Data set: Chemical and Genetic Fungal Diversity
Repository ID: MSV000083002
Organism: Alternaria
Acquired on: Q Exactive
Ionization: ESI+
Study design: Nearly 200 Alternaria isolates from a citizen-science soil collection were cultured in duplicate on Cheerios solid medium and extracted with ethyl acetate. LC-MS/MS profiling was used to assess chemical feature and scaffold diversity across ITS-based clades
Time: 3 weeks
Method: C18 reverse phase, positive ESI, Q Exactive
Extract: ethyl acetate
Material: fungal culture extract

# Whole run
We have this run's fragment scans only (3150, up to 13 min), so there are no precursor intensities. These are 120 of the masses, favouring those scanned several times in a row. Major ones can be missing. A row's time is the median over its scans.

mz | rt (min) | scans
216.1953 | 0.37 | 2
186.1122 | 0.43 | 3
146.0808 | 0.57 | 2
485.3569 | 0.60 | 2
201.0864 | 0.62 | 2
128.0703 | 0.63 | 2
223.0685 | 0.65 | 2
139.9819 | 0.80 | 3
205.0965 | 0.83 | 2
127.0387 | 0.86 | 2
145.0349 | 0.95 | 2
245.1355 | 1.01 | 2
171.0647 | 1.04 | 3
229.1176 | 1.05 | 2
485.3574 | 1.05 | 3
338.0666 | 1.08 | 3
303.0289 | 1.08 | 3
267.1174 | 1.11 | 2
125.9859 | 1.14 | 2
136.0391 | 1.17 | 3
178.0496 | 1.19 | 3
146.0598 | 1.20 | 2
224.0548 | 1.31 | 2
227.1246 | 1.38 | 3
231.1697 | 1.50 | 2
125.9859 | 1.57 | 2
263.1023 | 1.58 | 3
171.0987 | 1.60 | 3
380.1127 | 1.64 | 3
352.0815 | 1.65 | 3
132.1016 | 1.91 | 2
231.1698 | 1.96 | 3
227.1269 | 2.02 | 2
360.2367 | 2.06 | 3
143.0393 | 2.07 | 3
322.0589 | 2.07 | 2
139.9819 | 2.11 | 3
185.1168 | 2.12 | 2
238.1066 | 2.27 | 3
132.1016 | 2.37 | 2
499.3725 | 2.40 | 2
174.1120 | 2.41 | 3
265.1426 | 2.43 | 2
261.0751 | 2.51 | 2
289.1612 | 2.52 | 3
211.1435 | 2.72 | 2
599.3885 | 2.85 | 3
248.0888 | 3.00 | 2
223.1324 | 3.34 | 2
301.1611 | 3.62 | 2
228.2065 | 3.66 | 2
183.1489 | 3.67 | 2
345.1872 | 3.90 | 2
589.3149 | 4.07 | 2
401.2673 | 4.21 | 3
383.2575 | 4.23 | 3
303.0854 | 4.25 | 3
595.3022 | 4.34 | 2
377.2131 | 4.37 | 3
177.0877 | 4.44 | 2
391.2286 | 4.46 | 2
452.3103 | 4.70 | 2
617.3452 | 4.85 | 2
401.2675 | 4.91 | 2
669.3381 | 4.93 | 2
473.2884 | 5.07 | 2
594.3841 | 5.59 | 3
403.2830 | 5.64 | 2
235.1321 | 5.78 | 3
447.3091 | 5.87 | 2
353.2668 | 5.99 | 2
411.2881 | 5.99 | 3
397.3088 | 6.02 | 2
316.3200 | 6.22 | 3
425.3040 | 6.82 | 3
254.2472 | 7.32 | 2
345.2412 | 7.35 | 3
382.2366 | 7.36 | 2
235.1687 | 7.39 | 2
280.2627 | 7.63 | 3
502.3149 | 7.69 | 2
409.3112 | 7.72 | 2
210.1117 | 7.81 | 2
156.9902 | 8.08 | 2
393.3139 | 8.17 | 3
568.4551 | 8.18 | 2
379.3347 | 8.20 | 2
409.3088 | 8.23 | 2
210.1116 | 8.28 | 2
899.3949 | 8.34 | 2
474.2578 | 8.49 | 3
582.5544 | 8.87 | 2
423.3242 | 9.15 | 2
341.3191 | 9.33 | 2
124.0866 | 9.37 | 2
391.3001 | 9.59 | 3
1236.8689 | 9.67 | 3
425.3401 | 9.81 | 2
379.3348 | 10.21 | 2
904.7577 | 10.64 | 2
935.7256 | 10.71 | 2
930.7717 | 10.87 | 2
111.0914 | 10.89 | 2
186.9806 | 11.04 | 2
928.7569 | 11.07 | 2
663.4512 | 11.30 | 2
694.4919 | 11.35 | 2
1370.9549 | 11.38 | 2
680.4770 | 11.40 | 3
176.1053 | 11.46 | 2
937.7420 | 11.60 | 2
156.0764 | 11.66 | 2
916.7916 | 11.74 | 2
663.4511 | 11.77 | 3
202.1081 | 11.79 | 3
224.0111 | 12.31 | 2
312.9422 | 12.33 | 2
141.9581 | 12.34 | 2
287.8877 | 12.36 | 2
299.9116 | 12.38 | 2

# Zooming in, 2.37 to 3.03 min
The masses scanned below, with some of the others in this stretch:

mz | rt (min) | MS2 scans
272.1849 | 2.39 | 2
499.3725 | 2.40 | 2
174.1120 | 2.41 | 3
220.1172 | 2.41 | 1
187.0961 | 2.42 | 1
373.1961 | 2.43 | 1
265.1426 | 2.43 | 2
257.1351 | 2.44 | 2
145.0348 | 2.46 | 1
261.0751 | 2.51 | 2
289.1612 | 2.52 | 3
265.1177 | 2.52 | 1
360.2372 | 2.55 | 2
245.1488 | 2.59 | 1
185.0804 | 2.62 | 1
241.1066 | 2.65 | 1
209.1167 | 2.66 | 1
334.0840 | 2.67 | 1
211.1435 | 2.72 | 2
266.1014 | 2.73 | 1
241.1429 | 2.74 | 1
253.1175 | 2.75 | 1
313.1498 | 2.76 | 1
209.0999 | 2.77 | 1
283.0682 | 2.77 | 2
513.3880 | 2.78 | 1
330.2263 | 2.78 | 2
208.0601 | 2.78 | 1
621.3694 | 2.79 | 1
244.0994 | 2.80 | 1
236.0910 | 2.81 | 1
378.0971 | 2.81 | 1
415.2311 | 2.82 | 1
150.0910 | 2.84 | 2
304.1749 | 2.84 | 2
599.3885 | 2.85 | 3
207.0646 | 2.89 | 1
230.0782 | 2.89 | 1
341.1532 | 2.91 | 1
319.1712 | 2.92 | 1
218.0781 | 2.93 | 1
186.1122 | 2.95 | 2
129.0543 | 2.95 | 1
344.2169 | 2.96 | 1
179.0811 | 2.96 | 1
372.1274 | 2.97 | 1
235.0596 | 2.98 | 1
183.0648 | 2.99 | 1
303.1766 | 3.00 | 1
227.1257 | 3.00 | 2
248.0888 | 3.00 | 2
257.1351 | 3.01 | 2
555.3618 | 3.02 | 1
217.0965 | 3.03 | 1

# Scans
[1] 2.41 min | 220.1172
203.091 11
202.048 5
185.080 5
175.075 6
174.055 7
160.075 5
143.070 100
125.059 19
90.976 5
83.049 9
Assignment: Ion C9H18NO5+, likely [M+NH4]+ of C9H14O5; structure open. Estimated probability 0.97.
Fragment ions:
83.049 C5H7O+
125.059 C7H9O2+
143.070 C7H11O3+ (loss of C2H7NO2)
185.080 C9H13O4+ (loss of H2O + NH3)
203.091 C9H15O5+ (loss of NH3)

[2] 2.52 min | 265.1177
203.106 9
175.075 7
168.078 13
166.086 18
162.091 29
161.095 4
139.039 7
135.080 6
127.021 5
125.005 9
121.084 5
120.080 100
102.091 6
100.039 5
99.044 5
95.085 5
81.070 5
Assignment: Ion C13H17N2O4+, likely [M+H]+ of C13H16N2O4; structure open. Estimated probability 0.98. Class: Carboxylic acids and derivatives.
Ranked candidates for C13H16N2O4 [M+H]+:
2-[[(2S)-2-acetamido-3-phenylpropanoyl]amino]acetic acid, CC(=O)NC(Cc1ccccc1)C(=O)NCC(=O)O 0.20
2-[(2-acetamidoacetyl)amino]-3-phenylpropanoic acid, CC(=O)NCC(=O)NC(Cc1ccccc1)C(=O)O 0.06
not listed 0.74
Fragment ions:
81.070 C6H9+
95.085 C7H11+
99.044 C5H7O2+
100.039 C4H6NO2+
102.091 C5H12NO+
120.080 C8H10N+
135.080 C9H11O+
139.039 C7H7O3+
161.095 C11H13O+
162.091 C10H12NO+
166.086 C9H12NO2+ (loss of C4H5NO2)
168.078 C9H12O3+•
175.075 C11H11O2+ (loss of C2H6N2O2)

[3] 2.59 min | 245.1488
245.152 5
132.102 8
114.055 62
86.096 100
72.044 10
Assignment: Ion C11H21N2O4+, likely [M+H]+ of C11H20N2O4; structure open. Estimated probability 0.92. Class: Carboxylic acids and derivatives.
Ranked candidates for C11H20N2O4 [M+H]+:
CC(C)CC(NC(=O)CCCC(N)=O)C(=O)O (in silico) 0.11
CCC(C)C(NC(=O)CCCC(N)=O)C(=O)O (in silico) 0.07
not listed 0.82
Fragment ions:
72.044 C3H6NO+
86.096 C5H12N+
114.055 C5H8NO2+
132.102 C6H14NO2+

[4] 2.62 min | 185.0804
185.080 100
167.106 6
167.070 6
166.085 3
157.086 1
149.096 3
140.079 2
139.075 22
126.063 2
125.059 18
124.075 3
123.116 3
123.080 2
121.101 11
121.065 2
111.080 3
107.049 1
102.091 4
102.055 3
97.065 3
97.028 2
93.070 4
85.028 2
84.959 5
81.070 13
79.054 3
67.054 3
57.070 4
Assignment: Ion C9H13O4+, likely [M+H]+ of C9H12O4; structure open. Estimated probability 0.95.
Fragment ions:
57.070 C4H9+
67.054 C5H7+
79.054 C6H7+
81.070 C6H9+
85.028 C4H5O2+
93.070 C7H9+ (loss of C2H4O4)
97.028 C5H5O2+ (loss of C4H8O2)
97.065 C6H9O+ (loss of C3H4O3)
107.049 C7H7O+ (loss of C2H6O3)
111.080 C7H11O+ (loss of C2H2O3)
121.065 C8H9O+ (loss of CH2O2 + H2O)
123.080 C8H11O+ (loss of CH2O3)
125.059 C7H9O2+ (loss of C2H4O2)
139.075 C8H11O2+ (loss of CH2O2)
157.086 C8H13O3+ (loss of CO)
167.070 C9H11O3+ (loss of H2O)
185.080 C9H13O4+ precursor

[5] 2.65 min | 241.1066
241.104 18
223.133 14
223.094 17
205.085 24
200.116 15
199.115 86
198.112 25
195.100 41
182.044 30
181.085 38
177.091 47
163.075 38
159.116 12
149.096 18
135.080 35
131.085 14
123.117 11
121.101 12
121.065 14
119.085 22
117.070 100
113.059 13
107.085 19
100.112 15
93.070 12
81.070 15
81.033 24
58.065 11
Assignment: Ion C12H17O5+, likely [M+H]+ of C12H16O5; structure open. Estimated probability 0.91.
Ranked candidates for C12H16O5 [M+H]+:
2-carboxyethyl-5-furanpentanoic acid, O=C(O)CCCCc1ccc(CCC(=O)O)o1 0.18
3-methyl-5-carboxypropyl-2-furanpropanoic acid, Cc1cc(CCCC(=O)O)oc1CCC(=O)O 0.04
not listed 0.78
Fragment ions:
81.033 C5H5O+
81.070 C6H9+
93.070 C7H9+
107.085 C8H11+
113.059 C6H9O2+
117.070 C9H9+
119.085 C9H11+
121.065 C8H9O+
121.101 C9H13+
123.117 C9H15+
131.085 C10H11+
135.080 C9H11O+
149.096 C10H13O+ (loss of C2H4O4)
163.075 C10H11O2+ (loss of C2H6O3)
177.091 C11H13O2+ (loss of CH2O2 + H2O)
181.085 C10H13O3+ (loss of C2H4O2)
205.085 C12H13O3+ (loss of 2 H2O)
241.104 C12H17O5+ precursor

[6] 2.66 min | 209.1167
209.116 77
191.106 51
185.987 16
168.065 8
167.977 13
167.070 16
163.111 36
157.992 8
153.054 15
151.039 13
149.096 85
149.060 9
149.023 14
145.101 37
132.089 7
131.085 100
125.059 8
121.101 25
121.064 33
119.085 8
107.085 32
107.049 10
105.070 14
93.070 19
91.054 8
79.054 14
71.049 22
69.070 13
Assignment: Ion formula C12H17O3+; adduct and structure open. Estimated probability 1.00.
Fragment ions:
69.070 C5H9+
71.049 C4H7O+
79.054 C6H7+
91.054 C7H7+
93.070 C7H9+
105.070 C8H9+
107.049 C7H7O+
107.085 C8H11+
119.085 C9H11+ (loss of C3H6O3)
121.064 C8H9O+ (loss of C4H8O2)
121.101 C9H13+ (loss of C3H4O3)
125.059 C7H9O2+ (loss of C5H8O)
131.085 C10H11+ (loss of C2H6O3)
145.101 C11H13+ (loss of CH2O2 + H2O)
149.060 C9H9O2+ (loss of C3H8O)
149.096 C10H13O+ (loss of C2H4O2)
151.039 C8H7O3+ (loss of C4H10)
153.054 C8H9O3+ (loss of C4H8)
163.111 C11H15O+ (loss of CH2O2)
167.070 C9H11O3+ (loss of C3H6)
191.106 C12H15O2+ (loss of H2O)
209.116 C12H17O3+ precursor

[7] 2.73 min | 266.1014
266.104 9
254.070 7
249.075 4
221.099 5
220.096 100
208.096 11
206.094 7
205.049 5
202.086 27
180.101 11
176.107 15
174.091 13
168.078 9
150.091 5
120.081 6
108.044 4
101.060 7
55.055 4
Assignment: Ion C13H16NO5+, likely [M+H]+ of C13H15NO5; structure open. Estimated probability 0.96.
Fragment ions:
55.055 C4H7+
101.060 C5H9O2+
108.044 C6H6NO+
120.081 C8H10N+
150.091 C9H12NO+
174.091 C11H12NO+ (loss of C2H4O4)
176.107 C11H14NO+ (loss of C2H2O4)
180.101 C10H14NO2+ (loss of C3H2O3)
202.086 C12H12NO2+ (loss of CH2O2 + H2O)
205.049 C11H9O4+ (loss of C2H7NO)
208.096 C11H14NO3+ (loss of C2H2O2)
220.096 C12H14NO3+ (loss of CH2O2)
249.075 C13H13O5+ (loss of NH3)
266.104 C13H16NO5+ precursor

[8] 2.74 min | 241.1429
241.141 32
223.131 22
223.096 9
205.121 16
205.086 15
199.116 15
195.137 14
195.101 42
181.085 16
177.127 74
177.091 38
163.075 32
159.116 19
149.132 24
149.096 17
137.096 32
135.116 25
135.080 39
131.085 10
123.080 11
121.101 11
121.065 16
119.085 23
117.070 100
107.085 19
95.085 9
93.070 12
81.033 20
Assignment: Ion C13H21O4+, likely [M+H]+ of C13H20O4; structure open. Estimated probability 0.94.
Fragment ions:
81.033 C5H5O+
93.070 C7H9+
95.085 C7H11+
107.085 C8H11+
117.070 C9H9+
119.085 C9H11+
121.065 C8H9O+
121.101 C9H13+
123.080 C8H11O+
131.085 C10H11+
135.080 C9H11O+
135.116 C10H15+
137.096 C9H13O+
149.096 C10H13O+ (loss of C3H8O3)
149.132 C11H17+ (loss of C2H4O4)
159.116 C12H15+
163.075 C10H11O2+
177.091 C11H13O2+
177.127 C12H17O+ (loss of CH2O2 + H2O)
181.085 C10H13O3+ (loss of C3H8O)
195.101 C11H15O3+ (loss of C2H6O)
195.137 C12H19O2+ (loss of CH2O2)
223.131 C13H19O3+ (loss of H2O)
241.141 C13H21O4+ precursor

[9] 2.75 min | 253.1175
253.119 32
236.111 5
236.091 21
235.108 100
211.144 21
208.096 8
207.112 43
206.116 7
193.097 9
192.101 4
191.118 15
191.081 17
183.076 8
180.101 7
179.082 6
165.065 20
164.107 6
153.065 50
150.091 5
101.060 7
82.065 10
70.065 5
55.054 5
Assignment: Ion formula C12H17N2O4+; adduct and structure open. Estimated probability 0.99.
Fragment ions:
55.054 C4H7+
70.065 C4H8N+
82.065 C5H8N+
101.060 C5H9O2+
150.091 C9H12NO+
153.065 C7H9N2O2+
164.107 C10H14NO+ (loss of C2H3NO3)
165.065 C8H9N2O2+ (loss of C4H8O2)
179.082 C9H11N2O2+ (loss of C3H6O2)
180.101 C10H14NO2+ (loss of C2H3NO2)
183.076 C8H11N2O3+ (loss of C4H6O)
191.081 C10H11N2O2+ (loss of C2H6O2)
191.118 C11H15N2O+ (loss of CH2O3)
192.101 C11H14NO2+ (loss of CH3NO2)
193.097 C10H13N2O2+ (loss of C2H4O2)
207.112 C11H15N2O2+ (loss of CH2O2)
208.096 C11H14NO3+ (loss of CH3NO)
235.108 C12H15N2O3+ (loss of H2O)
236.091 C12H14NO4+ (loss of NH3)
253.119 C12H17N2O4+ precursor

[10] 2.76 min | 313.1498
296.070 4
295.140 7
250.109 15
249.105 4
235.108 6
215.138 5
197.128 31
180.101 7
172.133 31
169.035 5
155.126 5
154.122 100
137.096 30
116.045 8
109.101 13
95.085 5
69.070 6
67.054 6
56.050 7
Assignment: Ion C13H21N4O5+, likely [M+H]+ of C13H20N4O5; structure open. Estimated probability 0.80.
Fragment ions:
56.050 C3H6N+
67.054 C5H7+
69.070 C5H9+
95.085 C7H11+
109.101 C8H13+
116.045 C3H6N3O2+
137.096 C9H13O+
154.122 C9H16NO+
169.035 C5H5N4O3+
172.133 C9H18NO2+
180.101 C10H14NO2+
197.128 C10H17N2O2+
215.138 C10H19N2O3+ (loss of C3H2N2O2)
235.108 C12H15N2O3+ (loss of CH6N2O2)
295.140 C13H19N4O4+ (loss of H2O)

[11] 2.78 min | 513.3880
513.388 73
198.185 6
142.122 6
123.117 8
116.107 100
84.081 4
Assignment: Ion formula C28H53N2O6+; adduct and structure open. Estimated probability 0.99.
Fragment ions:
84.081 C5H10N+
116.107 C6H14NO+
123.117 C9H15+
142.122 C8H16NO+
198.185 C12H24NO+
513.388 C28H53N2O6+ precursor

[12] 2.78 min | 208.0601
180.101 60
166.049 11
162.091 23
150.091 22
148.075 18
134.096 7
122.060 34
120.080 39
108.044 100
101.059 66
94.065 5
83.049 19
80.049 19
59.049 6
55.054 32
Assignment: Mass differences fit C2H2O to 166.049, C3H2O3 to 122.060. Small ions: 122.060 C7H8NO+, 120.080 C8H10N+, 108.044 C6H6NO+, 94.065 C6H8N+, 83.049 C5H7O+, 80.049 C5H6N+, 59.049 C3H7O+, 55.054 C4H7+. Often a marker: 120.080 (phenylalanine immonium); isomers are possible.

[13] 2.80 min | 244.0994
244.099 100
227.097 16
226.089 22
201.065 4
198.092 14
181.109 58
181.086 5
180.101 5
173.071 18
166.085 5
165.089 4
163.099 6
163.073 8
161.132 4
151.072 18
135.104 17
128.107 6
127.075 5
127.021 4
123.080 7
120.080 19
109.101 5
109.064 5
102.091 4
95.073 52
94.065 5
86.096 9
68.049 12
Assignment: Formula only (level 4): C11H17NO3S, [M+H]+.
Fragment ions:
68.049 C4H6N+
86.096 C5H12N+
94.065 C6H8N+
102.091 C5H12NO+
109.064 C7H9O+
109.101 C8H13+
120.080 C8H10N+
123.080 C8H11O+
127.021 C6H7OS+
127.075 C7H11O2+
128.107 C7H14NO+
135.104 C9H13N+•
163.099 C10H13NO+•
166.085 C9H12NO2+ (loss of C2H6OS)
180.101 C10H14NO2+ (loss of CH4OS)
181.086 C10H13O3+ (loss of CH5NS)
181.109 C10H15NO2+•
226.089 C11H16NO2S+ (loss of H2O)
227.097 C11H17NO2S+•
244.099 C11H18NO3S+ precursor

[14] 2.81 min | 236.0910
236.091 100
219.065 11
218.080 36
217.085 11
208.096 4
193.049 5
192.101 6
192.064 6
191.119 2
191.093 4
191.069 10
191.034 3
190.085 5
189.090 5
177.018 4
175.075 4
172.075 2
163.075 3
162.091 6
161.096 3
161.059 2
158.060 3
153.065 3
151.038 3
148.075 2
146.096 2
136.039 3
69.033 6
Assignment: Ion formula C12H14NO4+; adduct and structure open. Estimated probability 0.98.
Fragment ions:
69.033 C4H5O+
136.039 C7H6NO2+
146.096 C10H12N+ (loss of C2H2O4)
148.075 C9H10NO+ (loss of C3H4O3)
151.038 C8H7O3+ (loss of C4H7NO)
158.060 C10H8NO+ (loss of C2H6O3)
161.059 C10H9O2+ (loss of C2H5NO2)
161.096 C11H13O+ (loss of CHNO3)
162.091 C10H12NO+ (loss of C2H2O3)
163.075 C10H11O2+ (loss of C2H3NO2)
172.075 C11H10NO+ (loss of CH2O2 + H2O)
175.075 C11H11O2+ (loss of CH3NO2)
177.018 C9H5O4+ (loss of C3H9N)
191.034 C10H7O4+ (loss of C2H7N)
191.069 C11H11O3+ (loss of CH3NO)
191.093 C11H13NO2+•
192.064 C10H10NO3+ (loss of C2H4O)
192.101 C11H14NO2+ (loss of CO2)
193.049 C10H9O4+ (loss of C2H5N)
208.096 C11H14NO3+ (loss of CO)
218.080 C12H12NO3+ (loss of H2O)
219.065 C12H11O4+ (loss of NH3)
236.091 C12H14NO4+ precursor

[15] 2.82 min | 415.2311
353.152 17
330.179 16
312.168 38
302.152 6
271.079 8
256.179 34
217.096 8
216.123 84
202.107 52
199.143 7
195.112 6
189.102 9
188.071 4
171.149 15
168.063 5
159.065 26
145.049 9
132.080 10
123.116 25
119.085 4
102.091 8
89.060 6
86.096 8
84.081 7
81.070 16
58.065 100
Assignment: [M+H]+ of C22H30N4O4: Tentoxin, CC(C)CC1NC(=O)C(C)N(C)C(=O)CNC(=O)C(=Cc2ccccc2)N(C)C1=O, or an isomer much like it. Estimated probability 0.90.
Ranked candidates for C22H30N4O4 [M+H]+:
Tentoxin, CC(C)CC1NC(=O)C(C)N(C)C(=O)CNC(=O)C(=Cc2ccccc2)N(C)C1=O 0.22
not listed 0.78
Fragment ions:
58.065 C3H8N+
81.070 C6H9+
84.081 C5H10N+
86.096 C5H12N+
102.091 C5H12NO+
119.085 C9H11+
123.116 C9H15+
132.080 C9H10N+
145.049 C6H9O4+
159.065 C7H11O4+
171.149 C9H19N2O+
188.071 C11H10NO2+
189.102 C11H13N2O+
195.112 C10H15N2O2+
199.143 C10H19N2O2+
202.107 C9H16NO4+
216.123 C10H18NO4+
217.096 C12H13N2O2+
256.179 C16H22N3+

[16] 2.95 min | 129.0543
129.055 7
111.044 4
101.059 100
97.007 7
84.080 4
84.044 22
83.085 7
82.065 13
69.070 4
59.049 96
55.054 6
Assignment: Ion formula C6H9O3+; adduct and structure open. Estimated probability 1.00.
Fragment ions:
55.054 C4H7+ (loss of C2H2O3)
59.049 C3H7O+ (loss of C3H2O2)
101.059 C5H9O2+ (loss of CO)
111.044 C6H7O2+ (loss of H2O)
129.055 C6H9O3+ precursor

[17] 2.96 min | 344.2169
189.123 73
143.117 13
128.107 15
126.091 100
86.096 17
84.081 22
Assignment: Ion C16H30N3O5+, likely [M+H]+ of C16H29N3O5; structure open. Estimated probability 1.00. Class: Carboxylic acids and derivatives.
Ranked candidates for C16H29N3O5 [M+H]+:
CC(=O)NCCCCC(NC(=O)C(CC(C)C)NC(C)=O)C(=O)O (in silico) 0.15
CCC(C)C(NC(C)=O)C(=O)NC(CCCCNC(C)=O)C(=O)O (in silico) 0.04
not listed 0.81
Fragment ions:
84.081 C5H10N+
86.096 C5H12N+
126.091 C7H12NO+
128.107 C7H14NO+
143.117 C7H15N2O+
189.123 C8H17N2O3+

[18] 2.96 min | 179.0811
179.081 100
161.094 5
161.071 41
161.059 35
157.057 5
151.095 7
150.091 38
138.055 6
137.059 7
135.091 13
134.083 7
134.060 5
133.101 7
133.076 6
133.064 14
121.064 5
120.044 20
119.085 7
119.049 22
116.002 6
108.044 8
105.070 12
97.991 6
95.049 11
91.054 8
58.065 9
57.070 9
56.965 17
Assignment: Ion formula C9H11N2O2+; adduct and structure open. Estimated probability 1.00.
Fragment ions:
58.065 C3H8N+
91.054 C7H7+ (loss of C2H4N2O2)
95.049 C6H7O+ (loss of C3H4N2O)
105.070 C8H9+ (loss of CH2N2O2)
108.044 C6H6NO+ (loss of C3H5NO)
119.049 C8H7O+ (loss of CH4N2O)
120.044 C7H6NO+ (loss of C2H5NO)
121.064 C8H9O+ (loss of CH2N2O)
133.076 C8H9N2+ (loss of CH2O2)
134.060 C8H8NO+ (loss of CH3NO)
134.083 C8H10N2+•
135.091 C8H11N2+ (loss of CO2)
137.059 C8H9O2+ (loss of CH2N2)
138.055 C7H8NO2+ (loss of C2H3N)
161.071 C9H9N2O+ (loss of H2O)
179.081 C9H11N2O2+ precursor

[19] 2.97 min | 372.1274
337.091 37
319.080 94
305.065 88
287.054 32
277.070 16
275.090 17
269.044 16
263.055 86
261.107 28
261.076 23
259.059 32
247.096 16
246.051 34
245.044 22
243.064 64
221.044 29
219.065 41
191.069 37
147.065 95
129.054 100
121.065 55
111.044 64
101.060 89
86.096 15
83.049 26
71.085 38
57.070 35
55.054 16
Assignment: Ion formula C16H22NO9+; adduct and structure open. Estimated probability 0.96.
Fragment ions:
55.054 C4H7+
57.070 C4H9+
71.085 C5H11+
83.049 C5H7O+
101.060 C5H9O2+
111.044 C6H7O2+
121.065 C8H9O+
129.054 C6H9O3+
147.065 C6H11O4+
191.069 C11H11O3+
219.065 C12H11O4+
221.044 C11H9O5+
243.064 C14H11O4+
245.044 C13H9O5+
246.051 C13H10O5+•
247.096 C14H15O4+
259.059 C14H11O5+
261.076 C14H13O5+
263.055 C13H11O6+
269.044 C15H9O5+
275.090 C15H15O5+
277.070 C14H13O6+
287.054 C15H11O6+
305.065 C15H13O7+
319.080 C16H15O7+ (loss of 2 H2O + NH3)
337.091 C16H17O8+ (loss of H2O + NH3)

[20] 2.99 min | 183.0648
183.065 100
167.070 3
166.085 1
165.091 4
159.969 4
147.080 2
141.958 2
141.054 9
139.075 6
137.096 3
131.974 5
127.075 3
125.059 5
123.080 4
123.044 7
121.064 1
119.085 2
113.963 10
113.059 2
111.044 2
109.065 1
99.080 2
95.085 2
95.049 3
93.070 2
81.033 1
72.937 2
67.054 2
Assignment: Ion formula C9H11O4+; adduct and structure open. Estimated probability 0.99.
Fragment ions:
67.054 C5H7+
81.033 C5H5O+
93.070 C7H9+ (loss of C2H2O4)
95.049 C6H7O+ (loss of C3H4O3)
95.085 C7H11+ (loss of C2O4)
99.080 C6H11O+ (loss of C3O3)
109.065 C7H9O+ (loss of C2H2O3)
111.044 C6H7O2+ (loss of C3H4O2)
113.059 C6H9O2+ (loss of C3H2O2)
121.064 C8H9O+ (loss of CH2O3)
123.044 C7H7O2+ (loss of C2H4O2)
125.059 C7H9O2+ (loss of C2H2O2)
127.075 C7H11O2+ (loss of C2O2)
139.075 C8H11O2+ (loss of CO2)
141.054 C7H9O3+ (loss of C2H2O)
183.065 C9H11O4+ precursor

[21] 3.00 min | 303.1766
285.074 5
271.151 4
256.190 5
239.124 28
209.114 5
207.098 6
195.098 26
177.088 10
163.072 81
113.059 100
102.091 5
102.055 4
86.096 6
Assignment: Best ion formula, uncertain: C11H23N6O4+. Estimated probability 0.69.
Fragment ions:
86.096 C5H12N+
102.055 C4H8NO2+
102.091 C5H12NO+
113.059 C6H9O2+
163.072 C6H7N6+
207.098 C8H11N6O+
209.114 C8H13N6O+
239.124 C9H15N6O2+
271.151 C10H19N6O3+ (loss of CH4O)

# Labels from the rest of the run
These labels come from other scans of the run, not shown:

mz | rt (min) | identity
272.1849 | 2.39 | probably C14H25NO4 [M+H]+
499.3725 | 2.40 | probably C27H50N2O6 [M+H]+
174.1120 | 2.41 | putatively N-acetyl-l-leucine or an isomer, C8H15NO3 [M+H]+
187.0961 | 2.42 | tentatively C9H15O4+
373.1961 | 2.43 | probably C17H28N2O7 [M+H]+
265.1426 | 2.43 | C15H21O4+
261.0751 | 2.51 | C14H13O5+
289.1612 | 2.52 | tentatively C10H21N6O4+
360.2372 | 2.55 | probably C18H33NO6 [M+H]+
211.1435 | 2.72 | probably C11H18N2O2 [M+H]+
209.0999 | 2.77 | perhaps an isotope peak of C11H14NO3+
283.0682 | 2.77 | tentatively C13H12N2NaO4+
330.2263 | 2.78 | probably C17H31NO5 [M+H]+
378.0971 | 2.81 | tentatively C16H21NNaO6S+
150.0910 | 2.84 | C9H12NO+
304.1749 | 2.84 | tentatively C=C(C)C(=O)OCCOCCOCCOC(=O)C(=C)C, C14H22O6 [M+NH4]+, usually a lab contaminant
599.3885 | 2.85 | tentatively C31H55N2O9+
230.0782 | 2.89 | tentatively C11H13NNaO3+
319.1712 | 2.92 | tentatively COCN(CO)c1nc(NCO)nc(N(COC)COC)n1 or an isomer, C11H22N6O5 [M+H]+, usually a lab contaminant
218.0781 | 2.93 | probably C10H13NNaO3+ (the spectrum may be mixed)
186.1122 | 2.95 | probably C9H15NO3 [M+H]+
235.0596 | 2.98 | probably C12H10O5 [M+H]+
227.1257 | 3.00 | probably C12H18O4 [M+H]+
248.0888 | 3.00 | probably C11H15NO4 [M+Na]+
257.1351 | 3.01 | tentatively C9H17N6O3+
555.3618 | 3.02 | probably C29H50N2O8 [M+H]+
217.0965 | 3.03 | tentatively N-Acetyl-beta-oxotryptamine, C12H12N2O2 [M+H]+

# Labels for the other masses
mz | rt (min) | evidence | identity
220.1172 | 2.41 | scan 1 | probably C9H14O5 [M+NH4]+
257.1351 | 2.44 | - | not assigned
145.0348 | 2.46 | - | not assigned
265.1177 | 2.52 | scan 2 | probably C13H16N2O4 [M+H]+
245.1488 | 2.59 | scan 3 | probably C11H20N2O4 [M+H]+
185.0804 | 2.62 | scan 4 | probably C9H12O4 [M+H]+
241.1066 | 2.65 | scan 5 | probably C12H16O5 [M+H]+
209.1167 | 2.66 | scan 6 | C12H17O3+
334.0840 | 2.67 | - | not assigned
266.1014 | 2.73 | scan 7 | probably C13H15NO5 [M+H]+
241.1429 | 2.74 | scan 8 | probably C13H20O4 [M+H]+
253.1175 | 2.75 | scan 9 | C12H17N2O4+
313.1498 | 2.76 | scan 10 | probably C13H20N4O5 [M+H]+
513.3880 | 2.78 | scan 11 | C28H53N2O6+
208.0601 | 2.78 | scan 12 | not assigned
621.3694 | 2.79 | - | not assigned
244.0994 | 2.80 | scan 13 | probably C11H17NO3S [M+H]+
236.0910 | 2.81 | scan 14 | C12H14NO4+
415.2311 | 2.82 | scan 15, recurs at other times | Tentoxin or an isomer, C22H30N4O4 [M+H]+ (perhaps background, or a peak's tail)
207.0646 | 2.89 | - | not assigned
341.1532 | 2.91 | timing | probably [M+Na]+ of the molecule that gives 319.1712 (tentatively COCN(CO)c1nc(NCO)nc(N(COC)COC)n1 or an isomer), usually a lab contaminant
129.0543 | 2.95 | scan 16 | C6H9O3+
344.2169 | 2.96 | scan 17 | probably C16H29N3O5 [M+H]+
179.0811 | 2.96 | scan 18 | C9H11N2O2+
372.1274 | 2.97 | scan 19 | C16H22NO9+
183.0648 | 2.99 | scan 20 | C9H11O4+
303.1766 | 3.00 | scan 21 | tentatively C11H23N6O4+

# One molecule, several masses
- At 2.92 min, 2 masses probably come from one molecule, tentatively COCN(CO)c1nc(NCO)nc(N(COC)COC)n1 or an isomer (C11H22N6O5), usually a lab contaminant: 319.1712 [M+H]+ and 341.1532 [M+Na]+.